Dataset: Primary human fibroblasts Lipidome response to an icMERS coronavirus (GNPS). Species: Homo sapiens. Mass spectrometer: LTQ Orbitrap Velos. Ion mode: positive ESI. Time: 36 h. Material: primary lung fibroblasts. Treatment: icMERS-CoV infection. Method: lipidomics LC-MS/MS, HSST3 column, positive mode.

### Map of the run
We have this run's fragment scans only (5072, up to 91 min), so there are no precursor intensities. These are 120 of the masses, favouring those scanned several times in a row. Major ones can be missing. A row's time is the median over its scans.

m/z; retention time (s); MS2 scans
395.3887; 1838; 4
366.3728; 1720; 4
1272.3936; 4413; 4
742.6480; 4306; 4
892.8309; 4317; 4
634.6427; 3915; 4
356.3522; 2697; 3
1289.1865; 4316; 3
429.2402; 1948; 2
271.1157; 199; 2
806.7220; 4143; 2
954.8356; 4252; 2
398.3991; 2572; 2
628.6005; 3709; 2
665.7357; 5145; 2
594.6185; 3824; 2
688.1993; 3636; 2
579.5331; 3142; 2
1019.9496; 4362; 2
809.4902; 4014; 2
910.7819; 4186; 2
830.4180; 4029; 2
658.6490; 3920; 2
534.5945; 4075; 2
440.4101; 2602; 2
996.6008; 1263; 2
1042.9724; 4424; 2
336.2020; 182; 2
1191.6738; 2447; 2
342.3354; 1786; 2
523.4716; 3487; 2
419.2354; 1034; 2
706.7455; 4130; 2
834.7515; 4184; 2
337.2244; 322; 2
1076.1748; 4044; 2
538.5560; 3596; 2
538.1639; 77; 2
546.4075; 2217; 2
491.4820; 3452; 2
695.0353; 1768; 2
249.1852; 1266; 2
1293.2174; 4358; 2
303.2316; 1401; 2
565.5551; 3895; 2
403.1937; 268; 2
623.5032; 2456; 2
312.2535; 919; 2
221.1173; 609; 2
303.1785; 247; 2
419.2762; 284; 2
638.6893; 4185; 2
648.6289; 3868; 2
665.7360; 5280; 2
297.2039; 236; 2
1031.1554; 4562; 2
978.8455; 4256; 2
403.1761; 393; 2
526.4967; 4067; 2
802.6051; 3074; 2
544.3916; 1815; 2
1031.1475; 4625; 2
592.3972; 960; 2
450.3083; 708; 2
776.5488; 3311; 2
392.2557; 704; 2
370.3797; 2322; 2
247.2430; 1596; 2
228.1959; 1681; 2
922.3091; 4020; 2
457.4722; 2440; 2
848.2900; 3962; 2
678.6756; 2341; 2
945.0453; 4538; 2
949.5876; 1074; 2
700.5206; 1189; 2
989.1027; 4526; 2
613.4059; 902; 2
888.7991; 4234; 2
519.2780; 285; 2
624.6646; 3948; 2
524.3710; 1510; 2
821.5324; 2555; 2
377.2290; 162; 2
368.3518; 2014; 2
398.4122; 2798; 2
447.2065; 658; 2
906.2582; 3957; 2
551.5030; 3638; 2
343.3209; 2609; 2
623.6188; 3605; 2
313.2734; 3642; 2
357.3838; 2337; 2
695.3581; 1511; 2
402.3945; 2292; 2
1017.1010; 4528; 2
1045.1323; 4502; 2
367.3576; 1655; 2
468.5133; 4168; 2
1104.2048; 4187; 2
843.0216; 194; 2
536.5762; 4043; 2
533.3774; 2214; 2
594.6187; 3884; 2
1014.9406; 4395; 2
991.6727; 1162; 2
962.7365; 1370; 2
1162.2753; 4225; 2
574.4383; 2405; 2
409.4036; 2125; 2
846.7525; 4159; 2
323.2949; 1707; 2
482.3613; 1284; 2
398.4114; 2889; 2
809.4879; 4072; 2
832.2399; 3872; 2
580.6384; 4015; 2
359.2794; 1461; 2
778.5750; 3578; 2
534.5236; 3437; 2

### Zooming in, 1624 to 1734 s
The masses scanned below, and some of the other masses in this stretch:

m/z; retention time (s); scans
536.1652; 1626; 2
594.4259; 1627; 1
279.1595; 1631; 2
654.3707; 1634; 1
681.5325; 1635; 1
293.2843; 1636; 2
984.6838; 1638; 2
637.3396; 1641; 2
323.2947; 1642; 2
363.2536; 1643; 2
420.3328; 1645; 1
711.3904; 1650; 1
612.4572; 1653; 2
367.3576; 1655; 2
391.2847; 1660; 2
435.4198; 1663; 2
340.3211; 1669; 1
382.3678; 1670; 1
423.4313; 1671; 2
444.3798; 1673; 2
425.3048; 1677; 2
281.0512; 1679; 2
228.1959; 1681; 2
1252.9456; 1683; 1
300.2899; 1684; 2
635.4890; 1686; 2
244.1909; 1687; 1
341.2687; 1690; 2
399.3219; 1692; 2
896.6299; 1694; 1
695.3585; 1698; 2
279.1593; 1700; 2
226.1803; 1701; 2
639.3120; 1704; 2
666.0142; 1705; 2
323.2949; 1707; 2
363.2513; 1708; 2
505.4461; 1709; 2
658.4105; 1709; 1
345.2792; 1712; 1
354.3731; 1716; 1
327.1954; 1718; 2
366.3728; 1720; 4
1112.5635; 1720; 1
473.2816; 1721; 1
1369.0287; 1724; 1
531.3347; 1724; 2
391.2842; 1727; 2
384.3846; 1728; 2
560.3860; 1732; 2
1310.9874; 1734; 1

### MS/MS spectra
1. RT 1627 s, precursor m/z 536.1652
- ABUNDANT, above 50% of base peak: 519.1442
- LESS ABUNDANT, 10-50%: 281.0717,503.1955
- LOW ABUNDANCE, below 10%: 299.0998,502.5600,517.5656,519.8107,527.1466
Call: Reads as siloxane background ion. This scan alone may not settle the call.

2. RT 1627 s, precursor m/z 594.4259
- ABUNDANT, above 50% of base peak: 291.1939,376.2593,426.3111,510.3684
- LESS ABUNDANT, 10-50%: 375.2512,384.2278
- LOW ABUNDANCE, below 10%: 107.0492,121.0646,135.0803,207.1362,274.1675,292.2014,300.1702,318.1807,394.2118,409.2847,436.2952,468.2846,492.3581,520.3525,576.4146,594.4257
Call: Candidate ion formulas, none certain: C36H56N3O4+, score 0.30.

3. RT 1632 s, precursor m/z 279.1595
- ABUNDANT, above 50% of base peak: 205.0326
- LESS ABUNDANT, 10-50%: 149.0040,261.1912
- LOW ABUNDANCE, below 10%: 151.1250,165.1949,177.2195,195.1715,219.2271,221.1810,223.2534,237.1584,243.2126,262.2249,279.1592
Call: Composition C16H23O4+; not identified further. This scan alone may not settle the call. Some main peaks are unassigned, so the spectrum may be mixed.

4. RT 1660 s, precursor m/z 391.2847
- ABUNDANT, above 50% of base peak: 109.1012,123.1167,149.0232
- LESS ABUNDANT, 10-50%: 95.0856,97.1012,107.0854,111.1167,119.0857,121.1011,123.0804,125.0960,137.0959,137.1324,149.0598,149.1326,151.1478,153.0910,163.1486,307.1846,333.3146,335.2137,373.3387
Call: Ion formula probably C24H39O4+.
Peaks: 95.0856 C7H11+ | 97.1012 C7H13+ | 107.0854 C8H11+ | 109.1012 C8H13+ | 111.1167 C8H15+ | 119.0857 C9H11+ | 121.1011 C9H13+ | 123.0804 C8H11O+ | 123.1167 C9H15+ | 125.0960 C8H13O+ | 137.0959 C9H13O+ | 137.1324 C10H17+ | 149.0232 C8H5O3+ | 149.0598 C9H9O2+ | 149.1326 C11H17+ | 151.1478 C11H19+ | 153.0910 C9H13O2+ | 163.1486 C12H19+

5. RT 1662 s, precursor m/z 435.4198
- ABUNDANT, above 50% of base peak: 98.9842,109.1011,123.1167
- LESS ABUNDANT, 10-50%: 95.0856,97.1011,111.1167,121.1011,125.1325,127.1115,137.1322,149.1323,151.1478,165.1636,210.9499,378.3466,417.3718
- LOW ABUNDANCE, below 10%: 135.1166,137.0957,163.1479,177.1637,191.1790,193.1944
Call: Small ions: 165.1636 C12H21+, 163.1479 C12H19+, 151.1478 C11H19+, 149.1323 C11H17+, 137.1322 C10H17+, 135.1166 C10H15+, 125.1325 C9H17+, 123.1167 C9H15+, 121.1011 C9H13+, 111.1167 C8H15+, 109.1011 C8H13+, 97.1011 C7H13+, 95.0856 C7H11+.

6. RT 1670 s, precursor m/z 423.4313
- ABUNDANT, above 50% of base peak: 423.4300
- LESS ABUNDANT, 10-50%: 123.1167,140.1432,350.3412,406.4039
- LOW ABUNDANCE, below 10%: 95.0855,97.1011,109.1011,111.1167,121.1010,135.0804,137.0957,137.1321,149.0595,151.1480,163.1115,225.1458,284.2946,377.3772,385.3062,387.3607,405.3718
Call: [M+H]+ of C27H54N2O; a weak lead is N-(2,2,6,6-tetramethylpiperidin-4-yl)octadecanamide, CCCCCCCCCCCCCCCCCC(=O)NC1CC(C)(C)NC(C)(C)C1 or something close to it. Class: Fatty Acyls.
Ranked candidates for C27H54N2O [M+H]+: N-(2,2,6,6-tetramethylpiperidin-4-yl)octadecanamide, CCCCCCCCCCCCCCCCCC(=O)NC1CC(C)(C)NC(C)(C)C1, p=0.37 | something else, p=0.63
Peaks: 95.0855 C7H11+ | 97.1011 C7H13+ | 109.1011 C8H13+ | 111.1167 C8H15+ | 123.1167 C9H15+ | 135.0804 C9H11O+ | 140.1432 C9H18N+ | 151.1480 C11H19+ | 284.2946 C18H38NO+ (loss of C9H17N) | 350.3412 C23H44NO+ (loss of C4H11N) | 406.4039 C27H52NO+ (loss of NH3) | 423.4300 C27H55N2O+ precursor

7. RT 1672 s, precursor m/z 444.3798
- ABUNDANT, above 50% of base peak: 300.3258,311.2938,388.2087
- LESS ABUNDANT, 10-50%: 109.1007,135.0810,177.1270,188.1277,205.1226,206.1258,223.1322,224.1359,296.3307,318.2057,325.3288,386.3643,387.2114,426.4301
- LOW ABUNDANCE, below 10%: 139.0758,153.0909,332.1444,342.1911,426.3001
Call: Small ions: 135.0810 C9H11O+, 109.1007 C8H13+.

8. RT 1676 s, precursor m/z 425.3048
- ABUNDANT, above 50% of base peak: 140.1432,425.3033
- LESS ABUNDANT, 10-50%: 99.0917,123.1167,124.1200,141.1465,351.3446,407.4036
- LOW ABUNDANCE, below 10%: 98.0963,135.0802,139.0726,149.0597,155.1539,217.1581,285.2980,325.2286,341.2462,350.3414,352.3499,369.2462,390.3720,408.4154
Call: Small ions: 155.1539 C9H19N2+, 140.1432 C9H18N+, 123.1167 C9H15+, 99.0917 C5H11N2+, 98.0963 C6H12N+.

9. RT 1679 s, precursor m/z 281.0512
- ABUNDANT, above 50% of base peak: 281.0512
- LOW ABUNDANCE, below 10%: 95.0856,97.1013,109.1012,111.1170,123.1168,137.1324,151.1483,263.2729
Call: Not annotated.

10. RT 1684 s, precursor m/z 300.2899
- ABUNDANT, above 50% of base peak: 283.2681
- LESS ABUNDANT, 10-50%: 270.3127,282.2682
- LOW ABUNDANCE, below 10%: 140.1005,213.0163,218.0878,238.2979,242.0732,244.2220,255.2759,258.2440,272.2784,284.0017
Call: Ion formula probably C18H38NO2+. Some main peaks are unassigned, so the spectrum may be mixed.

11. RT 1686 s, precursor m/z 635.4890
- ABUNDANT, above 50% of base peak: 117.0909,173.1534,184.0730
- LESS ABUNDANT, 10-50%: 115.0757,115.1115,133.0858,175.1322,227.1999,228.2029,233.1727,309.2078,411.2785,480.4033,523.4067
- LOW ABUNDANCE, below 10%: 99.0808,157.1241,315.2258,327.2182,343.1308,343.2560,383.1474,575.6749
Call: Small ions: 115.0757 C6H11O2+, 99.0808 C6H11O+.

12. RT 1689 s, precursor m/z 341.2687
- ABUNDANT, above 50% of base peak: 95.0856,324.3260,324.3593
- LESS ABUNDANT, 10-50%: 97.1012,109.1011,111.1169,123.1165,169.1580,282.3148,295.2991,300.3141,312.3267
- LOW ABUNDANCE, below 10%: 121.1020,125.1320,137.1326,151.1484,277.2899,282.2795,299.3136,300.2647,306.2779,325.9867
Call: Small ions: 151.1484 C11H19+, 137.1326 C10H17+, 125.1320 C9H17+, 123.1165 C9H15+, 121.1020 C9H13+, 111.1169 C8H15+, 109.1011 C8H13+, 97.1012 C7H13+, 95.0856 C7H11+.

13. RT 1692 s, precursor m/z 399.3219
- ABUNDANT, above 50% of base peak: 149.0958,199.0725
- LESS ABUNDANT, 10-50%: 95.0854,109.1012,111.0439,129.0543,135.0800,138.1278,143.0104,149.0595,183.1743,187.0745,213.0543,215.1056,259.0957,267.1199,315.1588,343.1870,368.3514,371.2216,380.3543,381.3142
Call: Small ions: 138.1278 C9H16N+, 109.1012 C8H13+, 95.0854 C7H11+.

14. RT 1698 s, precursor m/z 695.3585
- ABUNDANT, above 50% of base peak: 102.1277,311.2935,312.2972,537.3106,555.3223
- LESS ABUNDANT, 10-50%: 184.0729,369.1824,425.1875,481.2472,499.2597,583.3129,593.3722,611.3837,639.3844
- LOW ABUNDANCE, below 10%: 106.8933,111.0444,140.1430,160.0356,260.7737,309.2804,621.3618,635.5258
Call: Small ions: 140.1430 C9H18N+, 111.0444 C6H7O2+, 102.1277 C6H16N+.

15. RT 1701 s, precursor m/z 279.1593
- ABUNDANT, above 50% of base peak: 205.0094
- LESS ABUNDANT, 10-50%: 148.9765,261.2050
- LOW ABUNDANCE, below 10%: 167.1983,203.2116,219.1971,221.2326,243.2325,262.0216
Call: Composition C16H23O4+; not identified further. This scan alone may not settle the call. Some main peaks are unassigned, so the spectrum may be mixed.

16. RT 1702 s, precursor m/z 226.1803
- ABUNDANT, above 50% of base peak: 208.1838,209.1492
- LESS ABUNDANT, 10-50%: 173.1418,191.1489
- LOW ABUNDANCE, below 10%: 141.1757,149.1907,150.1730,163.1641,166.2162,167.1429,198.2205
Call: Composition C13H24NO2+; not identified further. This scan alone may not settle the call. Some main peaks are unassigned, so the spectrum may be mixed.

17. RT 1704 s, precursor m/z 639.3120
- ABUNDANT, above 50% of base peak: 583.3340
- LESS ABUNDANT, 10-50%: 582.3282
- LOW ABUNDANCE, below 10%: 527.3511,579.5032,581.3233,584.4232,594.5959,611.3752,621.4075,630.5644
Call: Ion formula probably C44H39N4O+. This scan alone may not settle the call. Some main peaks are unassigned, so the spectrum may be mixed.

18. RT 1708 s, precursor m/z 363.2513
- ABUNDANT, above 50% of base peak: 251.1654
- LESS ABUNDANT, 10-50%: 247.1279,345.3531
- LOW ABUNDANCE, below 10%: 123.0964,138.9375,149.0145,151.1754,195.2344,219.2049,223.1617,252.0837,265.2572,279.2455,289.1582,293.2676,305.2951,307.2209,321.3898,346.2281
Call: [M+Na]+ of C20H36O4, probably Bis(2-ethylhexyl), CCCCC(CC)COC(=O)C=CC(=O)OCC(CC)CCCC. Class: Fatty Acyls. This scan alone may not settle the call.
Ranked candidates for C20H36O4 [M+Na]+: Bis(2-ethylhexyl), CCCCC(CC)COC(=O)C=CC(=O)OCC(CC)CCCC, p=0.71 | 2-Butenedioic acid (2Z)-, dioctyl ester, CCCCCCCCOC(=O)C=CC(=O)OCCCCCCCC, p=0.06 | bis(6-methylheptyl) (Z)-but-2-enedioate, CC(C)CCCCCOC(=O)C=CC(=O)OCCCCCC(C)C, p=0.03 | something else, p=0.20
Peaks: 251.1654 C15H23O3+

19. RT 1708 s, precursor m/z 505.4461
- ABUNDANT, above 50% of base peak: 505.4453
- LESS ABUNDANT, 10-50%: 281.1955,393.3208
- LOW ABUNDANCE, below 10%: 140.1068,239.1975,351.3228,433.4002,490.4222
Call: Candidate ion formulas, none certain: C29H61O6+, score 0.23.

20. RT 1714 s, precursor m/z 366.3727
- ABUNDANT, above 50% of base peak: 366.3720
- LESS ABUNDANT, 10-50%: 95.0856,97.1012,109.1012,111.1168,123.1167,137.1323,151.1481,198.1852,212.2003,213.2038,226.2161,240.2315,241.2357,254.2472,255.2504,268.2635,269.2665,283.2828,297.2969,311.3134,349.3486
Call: Likely formula C24H47NO ([M+H]+, ion C24H48NO+).
Peaks: 95.0856 C7H11+ | 97.1012 C7H13+ | 109.1012 C8H13+ | 111.1168 C8H15+ | 123.1167 C9H15+ | 137.1323 C10H17+ | 151.1481 C11H19+ | 198.1852 C12H24NO+ (loss of C12H24) | 212.2003 C13H26NO+ (loss of C11H22) | 226.2161 C14H28NO+ (loss of C10H20) | 240.2315 C15H30NO+ (loss of C9H18) | 254.2472 C16H32NO+ (loss of C8H16) | 268.2635 C17H34NO+ (loss of C7H14) | 349.3486 C24H45O+ (loss of NH3) | 366.3720 C24H48NO+ precursor

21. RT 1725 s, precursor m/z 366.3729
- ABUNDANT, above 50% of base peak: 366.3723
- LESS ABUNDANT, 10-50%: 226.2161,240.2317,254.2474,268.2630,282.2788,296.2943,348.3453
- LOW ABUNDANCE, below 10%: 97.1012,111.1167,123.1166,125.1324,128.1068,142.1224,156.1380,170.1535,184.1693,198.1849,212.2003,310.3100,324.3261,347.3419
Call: Composition C24H48NO+; not identified further. Class: Fatty Acyls.
Peaks: 97.1012 C7H13+ | 111.1167 C8H15+ | 123.1166 C9H15+ | 125.1324 C9H17+ | 128.1068 C7H14NO+ | 142.1224 C8H16NO+ | 156.1380 C9H18NO+ | 170.1535 C10H20NO+ (loss of C14H28) | 184.1693 C11H22NO+ (loss of C13H26) | 198.1849 C12H24NO+ (loss of C12H24) | 212.2003 C13H26NO+ (loss of C11H22) | 226.2161 C14H28NO+ (loss of C10H20) | 240.2317 C15H30NO+ (loss of C9H18) | 254.2474 C16H32NO+ (loss of C8H16) | 268.2630 C17H34NO+ (loss of C7H14) | 282.2788 C18H36NO+ (loss of C6H12) | 296.2943 C19H38NO+ (loss of C5H10) | 310.3100 C20H40NO+ (loss of C4H8) | 324.3261 C21H42NO+ (loss of C3H6) | 366.3723 C24H48NO+ precursor

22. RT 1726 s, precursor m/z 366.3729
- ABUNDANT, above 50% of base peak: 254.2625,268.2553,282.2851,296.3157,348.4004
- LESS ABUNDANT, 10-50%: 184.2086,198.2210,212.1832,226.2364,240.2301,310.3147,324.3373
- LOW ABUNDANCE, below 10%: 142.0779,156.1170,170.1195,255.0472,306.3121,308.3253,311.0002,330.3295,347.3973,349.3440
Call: Ion formula probably C24H48NO+. Some main peaks are unassigned, so the spectrum may be mixed.

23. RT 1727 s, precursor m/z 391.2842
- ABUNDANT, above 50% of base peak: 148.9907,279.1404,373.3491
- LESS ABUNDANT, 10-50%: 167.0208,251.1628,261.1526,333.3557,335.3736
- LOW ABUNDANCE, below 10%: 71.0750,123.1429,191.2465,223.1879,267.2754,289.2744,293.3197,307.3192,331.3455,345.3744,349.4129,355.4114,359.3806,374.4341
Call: Ion formula probably C24H39O4+. Some main peaks are unassigned, so the spectrum may be mixed.

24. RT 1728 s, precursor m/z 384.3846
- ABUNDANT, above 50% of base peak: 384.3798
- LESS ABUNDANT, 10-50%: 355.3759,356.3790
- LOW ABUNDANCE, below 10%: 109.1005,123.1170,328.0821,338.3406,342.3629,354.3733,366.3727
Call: Precursor loses H2O to 366.3727, CH2O to 354.3733.

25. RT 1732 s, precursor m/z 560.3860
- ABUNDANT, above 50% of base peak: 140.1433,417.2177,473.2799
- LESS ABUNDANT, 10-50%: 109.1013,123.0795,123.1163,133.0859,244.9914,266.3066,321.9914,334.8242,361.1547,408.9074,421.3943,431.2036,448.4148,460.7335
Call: Small ions: 140.1433 C9H18N+, 123.1163 C9H15+, 109.1013 C8H13+. Candidate ion formulas, none certain: C33H55NO4P+, score 0.22.

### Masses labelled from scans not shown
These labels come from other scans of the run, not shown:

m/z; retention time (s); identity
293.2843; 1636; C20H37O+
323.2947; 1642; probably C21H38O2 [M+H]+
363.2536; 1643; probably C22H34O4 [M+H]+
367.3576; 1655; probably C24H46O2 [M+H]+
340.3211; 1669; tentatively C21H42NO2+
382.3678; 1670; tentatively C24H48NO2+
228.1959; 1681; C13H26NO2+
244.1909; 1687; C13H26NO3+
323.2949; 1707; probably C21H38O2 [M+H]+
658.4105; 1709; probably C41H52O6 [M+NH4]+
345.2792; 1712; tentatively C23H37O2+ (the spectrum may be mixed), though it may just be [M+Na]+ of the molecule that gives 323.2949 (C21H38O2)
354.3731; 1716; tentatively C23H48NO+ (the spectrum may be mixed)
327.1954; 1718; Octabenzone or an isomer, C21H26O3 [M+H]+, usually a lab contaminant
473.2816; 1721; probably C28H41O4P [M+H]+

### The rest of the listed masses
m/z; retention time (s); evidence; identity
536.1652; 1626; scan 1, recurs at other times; probably a siloxane background ion (perhaps background, or a peak's tail)
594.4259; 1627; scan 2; unlabelled
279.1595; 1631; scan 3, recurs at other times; probably C16H23O4+ (the spectrum may be mixed) (perhaps background, or a peak's tail)
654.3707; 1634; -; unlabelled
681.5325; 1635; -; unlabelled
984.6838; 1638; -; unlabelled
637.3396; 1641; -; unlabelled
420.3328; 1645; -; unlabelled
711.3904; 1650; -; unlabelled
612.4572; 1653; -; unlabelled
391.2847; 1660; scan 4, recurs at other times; tentatively C24H39O4+ (perhaps background, or a peak's tail)
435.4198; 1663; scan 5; unlabelled
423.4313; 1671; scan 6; tentatively N-(2,2,6,6-tetramethylpiperidin-4-yl)octadecanamide or an isomer, C27H54N2O [M+H]+, usually a lab contaminant
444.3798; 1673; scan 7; unlabelled
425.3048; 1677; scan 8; unlabelled
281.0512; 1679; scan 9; unlabelled
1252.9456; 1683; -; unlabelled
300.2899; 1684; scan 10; tentatively C18H38NO2+ (the spectrum may be mixed)
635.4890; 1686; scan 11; unlabelled
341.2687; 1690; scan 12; unlabelled
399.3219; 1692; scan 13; unlabelled
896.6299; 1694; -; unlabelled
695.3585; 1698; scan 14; unlabelled
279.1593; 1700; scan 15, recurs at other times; probably C16H23O4+ (the spectrum may be mixed) (perhaps background, or a peak's tail)
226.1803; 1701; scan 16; probably C13H24NO2+ (the spectrum may be mixed)
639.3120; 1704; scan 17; tentatively C44H39N4O+ (the spectrum may be mixed)
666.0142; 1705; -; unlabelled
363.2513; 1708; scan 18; likely Bis(2-ethylhexyl), C20H36O4 [M+Na]+, usually a lab contaminant
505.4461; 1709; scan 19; unlabelled
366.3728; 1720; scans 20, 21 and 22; probably C24H47NO [M+H]+
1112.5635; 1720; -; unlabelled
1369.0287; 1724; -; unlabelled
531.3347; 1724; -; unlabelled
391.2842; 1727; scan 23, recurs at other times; tentatively C24H39O4+ (the spectrum may be mixed) (perhaps background, or a peak's tail)
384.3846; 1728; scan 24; unlabelled
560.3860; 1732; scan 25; unlabelled
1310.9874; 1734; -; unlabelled